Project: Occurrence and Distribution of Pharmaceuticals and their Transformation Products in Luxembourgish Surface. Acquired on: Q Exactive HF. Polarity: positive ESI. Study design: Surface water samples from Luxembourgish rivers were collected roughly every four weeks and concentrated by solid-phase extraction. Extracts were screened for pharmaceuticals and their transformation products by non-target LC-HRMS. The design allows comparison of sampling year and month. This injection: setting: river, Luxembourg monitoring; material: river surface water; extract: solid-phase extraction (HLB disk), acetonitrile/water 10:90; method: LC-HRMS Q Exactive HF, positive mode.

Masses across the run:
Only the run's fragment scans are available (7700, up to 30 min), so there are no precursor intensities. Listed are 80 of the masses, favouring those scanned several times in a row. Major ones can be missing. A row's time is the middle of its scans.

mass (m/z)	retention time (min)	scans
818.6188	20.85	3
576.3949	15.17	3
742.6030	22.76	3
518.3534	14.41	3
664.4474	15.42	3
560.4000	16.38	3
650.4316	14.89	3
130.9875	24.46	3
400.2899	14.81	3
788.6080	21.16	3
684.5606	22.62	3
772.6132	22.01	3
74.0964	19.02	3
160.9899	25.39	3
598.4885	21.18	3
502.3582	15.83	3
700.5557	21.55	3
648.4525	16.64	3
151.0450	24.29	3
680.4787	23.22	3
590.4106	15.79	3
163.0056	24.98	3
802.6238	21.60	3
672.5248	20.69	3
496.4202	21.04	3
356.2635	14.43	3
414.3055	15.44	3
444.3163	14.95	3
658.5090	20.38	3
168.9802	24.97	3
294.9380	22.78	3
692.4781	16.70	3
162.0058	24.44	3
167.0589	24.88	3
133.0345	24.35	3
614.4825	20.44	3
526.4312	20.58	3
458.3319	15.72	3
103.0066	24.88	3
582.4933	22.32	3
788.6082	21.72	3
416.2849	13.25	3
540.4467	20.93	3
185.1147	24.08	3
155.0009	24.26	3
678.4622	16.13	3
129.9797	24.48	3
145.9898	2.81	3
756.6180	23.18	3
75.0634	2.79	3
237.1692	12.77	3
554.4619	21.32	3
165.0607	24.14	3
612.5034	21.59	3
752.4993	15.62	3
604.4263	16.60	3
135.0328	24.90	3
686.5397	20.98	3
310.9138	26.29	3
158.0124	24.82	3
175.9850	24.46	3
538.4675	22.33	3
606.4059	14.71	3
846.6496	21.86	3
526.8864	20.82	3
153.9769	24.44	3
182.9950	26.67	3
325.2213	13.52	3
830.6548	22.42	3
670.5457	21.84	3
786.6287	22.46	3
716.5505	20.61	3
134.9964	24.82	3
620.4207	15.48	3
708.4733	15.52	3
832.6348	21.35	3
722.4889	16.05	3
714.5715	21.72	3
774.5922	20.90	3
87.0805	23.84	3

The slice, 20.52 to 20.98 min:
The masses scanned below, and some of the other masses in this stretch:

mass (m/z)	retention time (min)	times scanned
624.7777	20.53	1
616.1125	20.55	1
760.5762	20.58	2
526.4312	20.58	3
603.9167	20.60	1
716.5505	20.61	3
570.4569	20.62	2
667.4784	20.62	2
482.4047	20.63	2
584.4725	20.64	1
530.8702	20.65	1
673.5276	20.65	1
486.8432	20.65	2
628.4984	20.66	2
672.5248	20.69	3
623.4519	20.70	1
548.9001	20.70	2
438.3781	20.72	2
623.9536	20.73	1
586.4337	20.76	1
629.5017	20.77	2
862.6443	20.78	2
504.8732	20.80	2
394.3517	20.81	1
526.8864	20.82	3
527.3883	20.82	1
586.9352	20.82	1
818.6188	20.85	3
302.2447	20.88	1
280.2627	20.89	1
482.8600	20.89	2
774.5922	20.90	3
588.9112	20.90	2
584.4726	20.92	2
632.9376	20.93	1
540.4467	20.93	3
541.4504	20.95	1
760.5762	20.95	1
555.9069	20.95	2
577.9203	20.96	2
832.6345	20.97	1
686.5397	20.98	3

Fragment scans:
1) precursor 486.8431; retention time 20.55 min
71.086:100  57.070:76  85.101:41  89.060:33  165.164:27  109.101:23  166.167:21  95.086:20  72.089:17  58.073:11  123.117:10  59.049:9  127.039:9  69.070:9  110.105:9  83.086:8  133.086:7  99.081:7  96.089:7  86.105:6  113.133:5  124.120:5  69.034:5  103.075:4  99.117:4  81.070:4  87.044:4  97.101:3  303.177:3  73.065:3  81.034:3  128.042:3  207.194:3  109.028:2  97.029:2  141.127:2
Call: By mass alone: 165.164 C12H21+, 133.086 C6H13O3+, 123.117 C9H15+, 109.101 C8H13+, 99.081 C6H11O+, 95.086 C7H11+, 89.060 C4H9O2+, 85.101 C6H13+, 83.086 C6H11+, 71.086 C5H11+, 69.070 C5H9+, 59.049 C3H7O+, 57.070 C4H9+.

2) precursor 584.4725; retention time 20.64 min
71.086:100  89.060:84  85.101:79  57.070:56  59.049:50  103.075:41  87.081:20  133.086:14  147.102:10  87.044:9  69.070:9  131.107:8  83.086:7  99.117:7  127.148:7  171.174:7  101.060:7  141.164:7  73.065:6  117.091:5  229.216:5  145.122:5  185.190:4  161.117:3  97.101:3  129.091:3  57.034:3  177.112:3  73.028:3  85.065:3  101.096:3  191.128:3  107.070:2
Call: Ion C30H66NO9+, likely [M+NH4]+ of C30H62O9; structure open.
Peak formulas, by exact mass:
  57.070 C4H9+
  59.049 C3H7O+
  69.070 C5H9+
  71.086 C5H11+
  73.065 C4H9O+
  83.086 C6H11+
  85.101 C6H13+
  87.044 C4H7O2+
  87.081 C5H11O+
  89.060 C4H9O2+
  99.117 C7H15+
  101.060 C5H9O2+
  103.075 C5H11O2+
  117.091 C6H13O2+
  127.148 C9H19+
  131.107 C7H15O2+
  133.086 C6H13O3+
  141.164 C10H21+
  145.122 C8H17O2+
  147.102 C7H15O3+
  171.174 C11H23O+
  185.190 C12H25O+
  229.216 C14H29O2+
Ranked candidates for C30H62O9 [M+NH4]+:
  CCCCCCCCCCOCC(C)OCC(C)OCC(C)OCC(C)OCCOCCOCCOCCO (in silico) (22%)
  something else (78%)

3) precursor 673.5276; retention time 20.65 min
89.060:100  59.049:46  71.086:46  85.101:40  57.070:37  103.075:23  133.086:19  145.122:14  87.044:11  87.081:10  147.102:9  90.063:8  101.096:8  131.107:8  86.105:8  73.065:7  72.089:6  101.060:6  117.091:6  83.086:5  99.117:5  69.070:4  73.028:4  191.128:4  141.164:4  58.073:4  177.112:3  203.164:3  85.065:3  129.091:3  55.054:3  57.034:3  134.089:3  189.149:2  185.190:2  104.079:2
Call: Ion C34H74NO11+, likely [M+NH4]+ of C34H70O11; structure open. The selected precursor is its M+1 isotope peak.

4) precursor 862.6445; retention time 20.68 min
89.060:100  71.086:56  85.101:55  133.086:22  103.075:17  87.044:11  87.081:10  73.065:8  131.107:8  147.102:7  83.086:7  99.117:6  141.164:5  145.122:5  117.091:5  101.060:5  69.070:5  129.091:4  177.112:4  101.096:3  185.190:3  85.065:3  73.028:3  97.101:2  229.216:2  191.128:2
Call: Ion C43H92NO15+, likely [M+NH4]+ of C43H88O15; structure open. Likely class: Organooxygen compounds.
Peak formulas, by exact mass:
  69.070 C5H9+
  71.086 C5H11+
  73.065 C4H9O+
  83.086 C6H11+
  85.101 C6H13+
  87.044 C4H7O2+
  87.081 C5H11O+
  89.060 C4H9O2+
  99.117 C7H15+
  101.060 C5H9O2+
  103.075 C5H11O2+
  117.091 C6H13O2+
  131.107 C7H15O2+
  133.086 C6H13O3+
  141.164 C10H21+
  145.122 C8H17O2+
  147.102 C7H15O3+

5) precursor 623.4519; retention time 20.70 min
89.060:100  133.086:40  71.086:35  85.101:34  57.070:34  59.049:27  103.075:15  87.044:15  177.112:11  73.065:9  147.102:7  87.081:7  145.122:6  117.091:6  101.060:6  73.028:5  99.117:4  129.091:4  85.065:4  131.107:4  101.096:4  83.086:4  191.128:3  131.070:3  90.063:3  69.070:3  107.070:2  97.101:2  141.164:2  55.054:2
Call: Tentative composition C36H63O8+.
Peak formulas, by exact mass:
  57.070 C4H9+
  59.049 C3H7O+
  71.086 C5H11+
  73.028 C3H5O2+
  73.065 C4H9O+
  85.101 C6H13+
  87.044 C4H7O2+
  87.081 C5H11O+
  99.117 C7H15+
  101.060 C5H9O2+
  103.075 C5H11O2+
  117.091 C6H13O2+
  129.091 C7H13O2+
  145.122 C8H17O2+
  147.102 C7H15O3+

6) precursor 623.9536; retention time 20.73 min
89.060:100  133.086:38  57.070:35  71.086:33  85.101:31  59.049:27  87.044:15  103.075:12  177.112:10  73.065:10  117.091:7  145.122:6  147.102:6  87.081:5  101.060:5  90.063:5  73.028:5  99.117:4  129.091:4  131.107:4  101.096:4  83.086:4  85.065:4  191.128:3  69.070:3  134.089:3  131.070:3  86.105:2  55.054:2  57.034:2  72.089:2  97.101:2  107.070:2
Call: By mass alone: 101.060 C5H9O2+, 89.060 C4H9O2+, 87.081 C5H11O+, 87.044 C4H7O2+, 85.101 C6H13+, 73.065 C4H9O+, 71.086 C5H11+, 59.049 C3H7O+, 57.070 C4H9+.

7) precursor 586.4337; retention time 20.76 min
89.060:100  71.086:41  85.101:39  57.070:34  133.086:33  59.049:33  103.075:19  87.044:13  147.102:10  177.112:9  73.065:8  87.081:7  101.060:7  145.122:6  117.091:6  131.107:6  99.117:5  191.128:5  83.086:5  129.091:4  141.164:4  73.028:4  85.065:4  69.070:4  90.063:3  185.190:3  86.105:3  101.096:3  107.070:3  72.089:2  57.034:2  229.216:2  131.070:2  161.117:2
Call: By mass alone: 131.107 C7H15O2+, 103.075 C5H11O2+, 101.060 C5H9O2+, 99.117 C7H15+, 89.060 C4H9O2+, 87.081 C5H11O+, 87.044 C4H7O2+, 85.101 C6H13+, 73.065 C4H9O+, 71.086 C5H11+, 59.049 C3H7O+, 57.070 C4H9+. Candidate ion formulas, none certain: C32H60NO8+, score 0.21.

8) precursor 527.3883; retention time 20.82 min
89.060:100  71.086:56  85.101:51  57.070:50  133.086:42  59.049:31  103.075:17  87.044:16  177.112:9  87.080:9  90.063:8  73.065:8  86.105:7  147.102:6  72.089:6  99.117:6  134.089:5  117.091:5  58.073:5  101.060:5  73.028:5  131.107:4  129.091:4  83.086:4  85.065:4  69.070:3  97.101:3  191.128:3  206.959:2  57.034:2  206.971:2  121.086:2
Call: By mass alone: 103.075 C5H11O2+, 99.117 C7H15+, 89.060 C4H9O2+, 87.080 C5H11O+, 87.044 C4H7O2+, 85.101 C6H13+, 73.065 C4H9O+, 71.086 C5H11+, 59.049 C3H7O+, 57.070 C4H9+.

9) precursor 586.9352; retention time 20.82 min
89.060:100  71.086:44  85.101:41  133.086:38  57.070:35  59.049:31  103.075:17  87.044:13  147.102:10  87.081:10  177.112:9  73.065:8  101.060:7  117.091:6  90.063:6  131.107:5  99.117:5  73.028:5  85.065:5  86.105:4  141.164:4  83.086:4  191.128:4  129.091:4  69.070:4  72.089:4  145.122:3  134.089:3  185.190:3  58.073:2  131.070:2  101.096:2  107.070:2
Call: By mass alone: 117.091 C6H13O2+, 103.075 C5H11O2+, 101.060 C5H9O2+, 89.060 C4H9O2+, 87.081 C5H11O+, 87.044 C4H7O2+, 85.101 C6H13+, 73.065 C4H9O+, 71.086 C5H11+, 59.049 C3H7O+, 57.070 C4H9+.

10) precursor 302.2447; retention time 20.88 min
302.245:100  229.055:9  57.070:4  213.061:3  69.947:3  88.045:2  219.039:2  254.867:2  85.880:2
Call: Ion formula C18H33NNaO+; adduct and structure open. This ion alone may not settle the call.

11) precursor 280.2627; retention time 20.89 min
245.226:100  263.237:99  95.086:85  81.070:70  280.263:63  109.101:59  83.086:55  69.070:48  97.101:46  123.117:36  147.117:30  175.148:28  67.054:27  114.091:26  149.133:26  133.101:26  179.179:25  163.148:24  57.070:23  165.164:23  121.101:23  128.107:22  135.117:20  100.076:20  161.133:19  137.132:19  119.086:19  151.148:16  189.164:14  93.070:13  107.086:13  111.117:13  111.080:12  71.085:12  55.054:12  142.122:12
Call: Ion formula C18H34NO+; adduct and structure open. Likely class: Fatty Acyls.
Peak formulas, by exact mass:
  55.054 C4H7+
  57.070 C4H9+
  67.054 C5H7+
  69.070 C5H9+
  71.085 C5H11+
  81.070 C6H9+
  83.086 C6H11+
  93.070 C7H9+
  95.086 C7H11+
  97.101 C7H13+
  100.076 C5H10NO+
  107.086 C8H11+
  109.101 C8H13+
  111.080 C7H11O+
  111.117 C8H15+
  114.091 C6H12NO+
  119.086 C9H11+
  121.101 C9H13+
  123.117 C9H15+
  128.107 C7H14NO+
  133.101 C10H13+
  135.117 C10H15+
  137.132 C10H17+
  142.122 C8H16NO+
  147.117 C11H15+
  149.133 C11H17+
  151.148 C11H19+
  163.148 C12H19+
  165.164 C12H21+
  179.179 C13H23+
  245.226 C18H29+ (loss of H2O + NH3)
  263.237 C18H31O+ (loss of NH3)
  280.263 C18H34NO+ (precursor)

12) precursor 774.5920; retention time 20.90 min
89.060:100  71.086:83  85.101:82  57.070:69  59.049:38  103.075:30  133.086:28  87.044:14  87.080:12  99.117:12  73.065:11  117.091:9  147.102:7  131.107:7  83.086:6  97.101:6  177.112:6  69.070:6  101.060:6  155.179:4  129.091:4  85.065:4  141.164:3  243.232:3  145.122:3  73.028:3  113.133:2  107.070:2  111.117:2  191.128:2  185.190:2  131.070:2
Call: Ion C39H84NO13+, likely [M+NH4]+ of C39H80O13; structure open.
Peak formulas, by exact mass:
  57.070 C4H9+
  59.049 C3H7O+
  69.070 C5H9+
  71.086 C5H11+
  73.065 C4H9O+
  83.086 C6H11+
  85.101 C6H13+
  87.044 C4H7O2+
  87.080 C5H11O+
  89.060 C4H9O2+
  97.101 C7H13+
  99.117 C7H15+
  101.060 C5H9O2+
  103.075 C5H11O2+
  117.091 C6H13O2+
  131.107 C7H15O2+
  133.086 C6H13O3+
  147.102 C7H15O3+
  177.112 C8H17O4+
Ranked candidates for C39H80O13 [M+NH4]+:
  CCCCCCCCCCCCCCCOCCOCCOCCOCCOCCOCCOCCOCCOCCOCCOCCOCCO (8%)
  CCCCCCCCCCCCCOCC(C)OCC(C)OCCOCCOCCOCCOCCOCCOCCOCCOCCOCCO (in silico) (3%)
  CCCCCCCCCCCCOCC(C)OCC(C)OCC(C)OCCOCCOCCOCCOCCOCCOCCOCCOCCO (in silico) (3%)
  something else (86%)

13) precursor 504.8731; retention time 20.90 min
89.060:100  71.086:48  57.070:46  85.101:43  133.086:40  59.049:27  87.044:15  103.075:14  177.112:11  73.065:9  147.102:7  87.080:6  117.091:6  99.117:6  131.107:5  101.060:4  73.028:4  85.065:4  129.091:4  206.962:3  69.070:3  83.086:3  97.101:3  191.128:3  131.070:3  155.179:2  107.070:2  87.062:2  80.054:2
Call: By mass alone: 99.117 C7H15+, 89.060 C4H9O2+, 87.080 C5H11O+, 87.044 C4H7O2+, 85.101 C6H13+, 71.086 C5H11+, 59.049 C3H7O+, 57.070 C4H9+.

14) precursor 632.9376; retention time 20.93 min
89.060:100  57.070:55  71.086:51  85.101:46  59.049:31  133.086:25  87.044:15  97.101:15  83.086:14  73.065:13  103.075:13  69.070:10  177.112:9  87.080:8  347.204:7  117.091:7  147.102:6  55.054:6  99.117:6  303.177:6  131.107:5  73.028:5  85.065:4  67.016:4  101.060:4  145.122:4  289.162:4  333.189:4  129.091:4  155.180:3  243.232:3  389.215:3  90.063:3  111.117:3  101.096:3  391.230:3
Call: By mass alone: 147.102 C7H15O3+, 131.107 C7H15O2+, 103.075 C5H11O2+, 99.117 C7H15+, 97.101 C7H13+, 89.060 C4H9O2+, 87.080 C5H11O+, 87.044 C4H7O2+, 85.101 C6H13+, 83.086 C6H11+, 73.065 C4H9O+, 73.028 C3H5O2+, 71.086 C5H11+, 69.070 C5H9+, 59.049 C3H7O+, 57.070 C4H9+, 55.054 C4H7+.

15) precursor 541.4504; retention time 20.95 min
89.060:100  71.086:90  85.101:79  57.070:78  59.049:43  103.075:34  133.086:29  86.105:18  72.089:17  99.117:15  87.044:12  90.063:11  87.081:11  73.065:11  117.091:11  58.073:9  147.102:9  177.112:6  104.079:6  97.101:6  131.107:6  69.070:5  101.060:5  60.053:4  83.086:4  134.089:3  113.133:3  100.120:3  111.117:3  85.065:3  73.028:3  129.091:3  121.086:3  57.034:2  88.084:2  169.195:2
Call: Ion C28H62NO8+, likely [M+NH4]+ of C28H58O8; structure open. Likely class: Organooxygen compounds. The selected precursor is its M+1 isotope peak.

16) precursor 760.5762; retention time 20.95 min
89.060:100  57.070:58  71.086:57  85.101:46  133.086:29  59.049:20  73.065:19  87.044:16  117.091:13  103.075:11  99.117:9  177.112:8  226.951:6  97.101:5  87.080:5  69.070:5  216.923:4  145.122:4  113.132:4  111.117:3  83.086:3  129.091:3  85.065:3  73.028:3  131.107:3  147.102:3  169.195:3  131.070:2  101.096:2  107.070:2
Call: Ion C38H82NO13+, likely [M+NH4]+ of C38H78O13; structure open.
Peak formulas, by exact mass:
  57.070 C4H9+
  59.049 C3H7O+
  69.070 C5H9+
  71.086 C5H11+
  73.065 C4H9O+
  85.101 C6H13+
  87.044 C4H7O2+
  87.080 C5H11O+
  89.060 C4H9O2+
  97.101 C7H13+
  99.117 C7H15+
  103.075 C5H11O2+
  117.091 C6H13O2+
  133.086 C6H13O3+
  145.122 C8H17O2+
  177.112 C8H17O4+

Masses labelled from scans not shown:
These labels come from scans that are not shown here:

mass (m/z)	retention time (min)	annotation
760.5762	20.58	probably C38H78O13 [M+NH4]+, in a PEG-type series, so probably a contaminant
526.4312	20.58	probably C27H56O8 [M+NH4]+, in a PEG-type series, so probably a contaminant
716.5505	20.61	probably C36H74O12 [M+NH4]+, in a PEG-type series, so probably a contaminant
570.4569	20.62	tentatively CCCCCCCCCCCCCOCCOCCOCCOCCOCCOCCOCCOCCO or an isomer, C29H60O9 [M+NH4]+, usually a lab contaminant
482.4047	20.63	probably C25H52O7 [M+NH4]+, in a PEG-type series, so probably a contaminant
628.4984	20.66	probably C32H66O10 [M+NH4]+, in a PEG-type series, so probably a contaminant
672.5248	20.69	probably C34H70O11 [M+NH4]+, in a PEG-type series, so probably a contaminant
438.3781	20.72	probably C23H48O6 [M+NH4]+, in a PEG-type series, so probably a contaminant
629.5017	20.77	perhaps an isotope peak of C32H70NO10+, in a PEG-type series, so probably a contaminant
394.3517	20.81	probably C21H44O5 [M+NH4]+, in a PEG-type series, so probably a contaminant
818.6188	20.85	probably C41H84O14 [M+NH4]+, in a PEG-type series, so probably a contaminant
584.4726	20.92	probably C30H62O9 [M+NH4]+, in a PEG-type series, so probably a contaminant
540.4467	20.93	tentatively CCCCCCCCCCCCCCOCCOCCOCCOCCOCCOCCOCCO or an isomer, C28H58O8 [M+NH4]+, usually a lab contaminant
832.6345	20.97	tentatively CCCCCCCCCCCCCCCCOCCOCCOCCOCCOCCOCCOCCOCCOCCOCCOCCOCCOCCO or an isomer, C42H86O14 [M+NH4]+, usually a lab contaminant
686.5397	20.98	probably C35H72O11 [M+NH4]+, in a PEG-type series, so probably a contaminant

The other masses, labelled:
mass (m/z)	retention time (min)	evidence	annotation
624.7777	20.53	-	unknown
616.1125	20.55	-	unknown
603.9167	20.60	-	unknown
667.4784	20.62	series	likely an ethoxylated polymer, one of a series with steps of C2H4O
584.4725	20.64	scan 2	probably C30H62O9 [M+NH4]+, in a PEG-type series, so probably a contaminant
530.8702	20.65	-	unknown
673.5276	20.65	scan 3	perhaps an isotope peak of C34H74NO11+, in a PEG-type series, so probably a contaminant
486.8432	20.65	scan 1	unknown
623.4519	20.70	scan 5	tentatively C36H63O8+, in a PEG-type series, so probably a contaminant
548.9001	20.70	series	likely an ethoxylated polymer, one of a series with steps of C2H4O
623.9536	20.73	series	likely an ethoxylated polymer, one of a series with steps of C2H4O
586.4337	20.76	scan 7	unknown
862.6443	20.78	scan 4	probably C43H88O15 [M+NH4]+, in a PEG-type series, so probably a contaminant
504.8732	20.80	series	likely an ethoxylated polymer, one of a series with steps of C2H4O
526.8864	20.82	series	likely an ethoxylated polymer, one of a series with steps of C2H4O
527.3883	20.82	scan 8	unknown
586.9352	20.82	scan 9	unknown
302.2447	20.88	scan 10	probably C18H33NNaO+
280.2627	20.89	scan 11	C18H34NO+
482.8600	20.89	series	likely an ethoxylated polymer, one of a series with steps of C2H4O
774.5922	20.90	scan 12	probably C39H80O13 [M+NH4]+, in a PEG-type series, so probably a contaminant
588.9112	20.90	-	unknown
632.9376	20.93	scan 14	unknown
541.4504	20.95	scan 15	perhaps an isotope peak of C28H62NO8+, in a PEG-type series, so probably a contaminant
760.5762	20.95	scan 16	probably C38H78O13 [M+NH4]+, in a PEG-type series, so probably a contaminant
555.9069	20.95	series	likely an ethoxylated polymer, one of a series with steps of C2H4O
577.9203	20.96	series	likely an ethoxylated polymer, one of a series with steps of C2H4O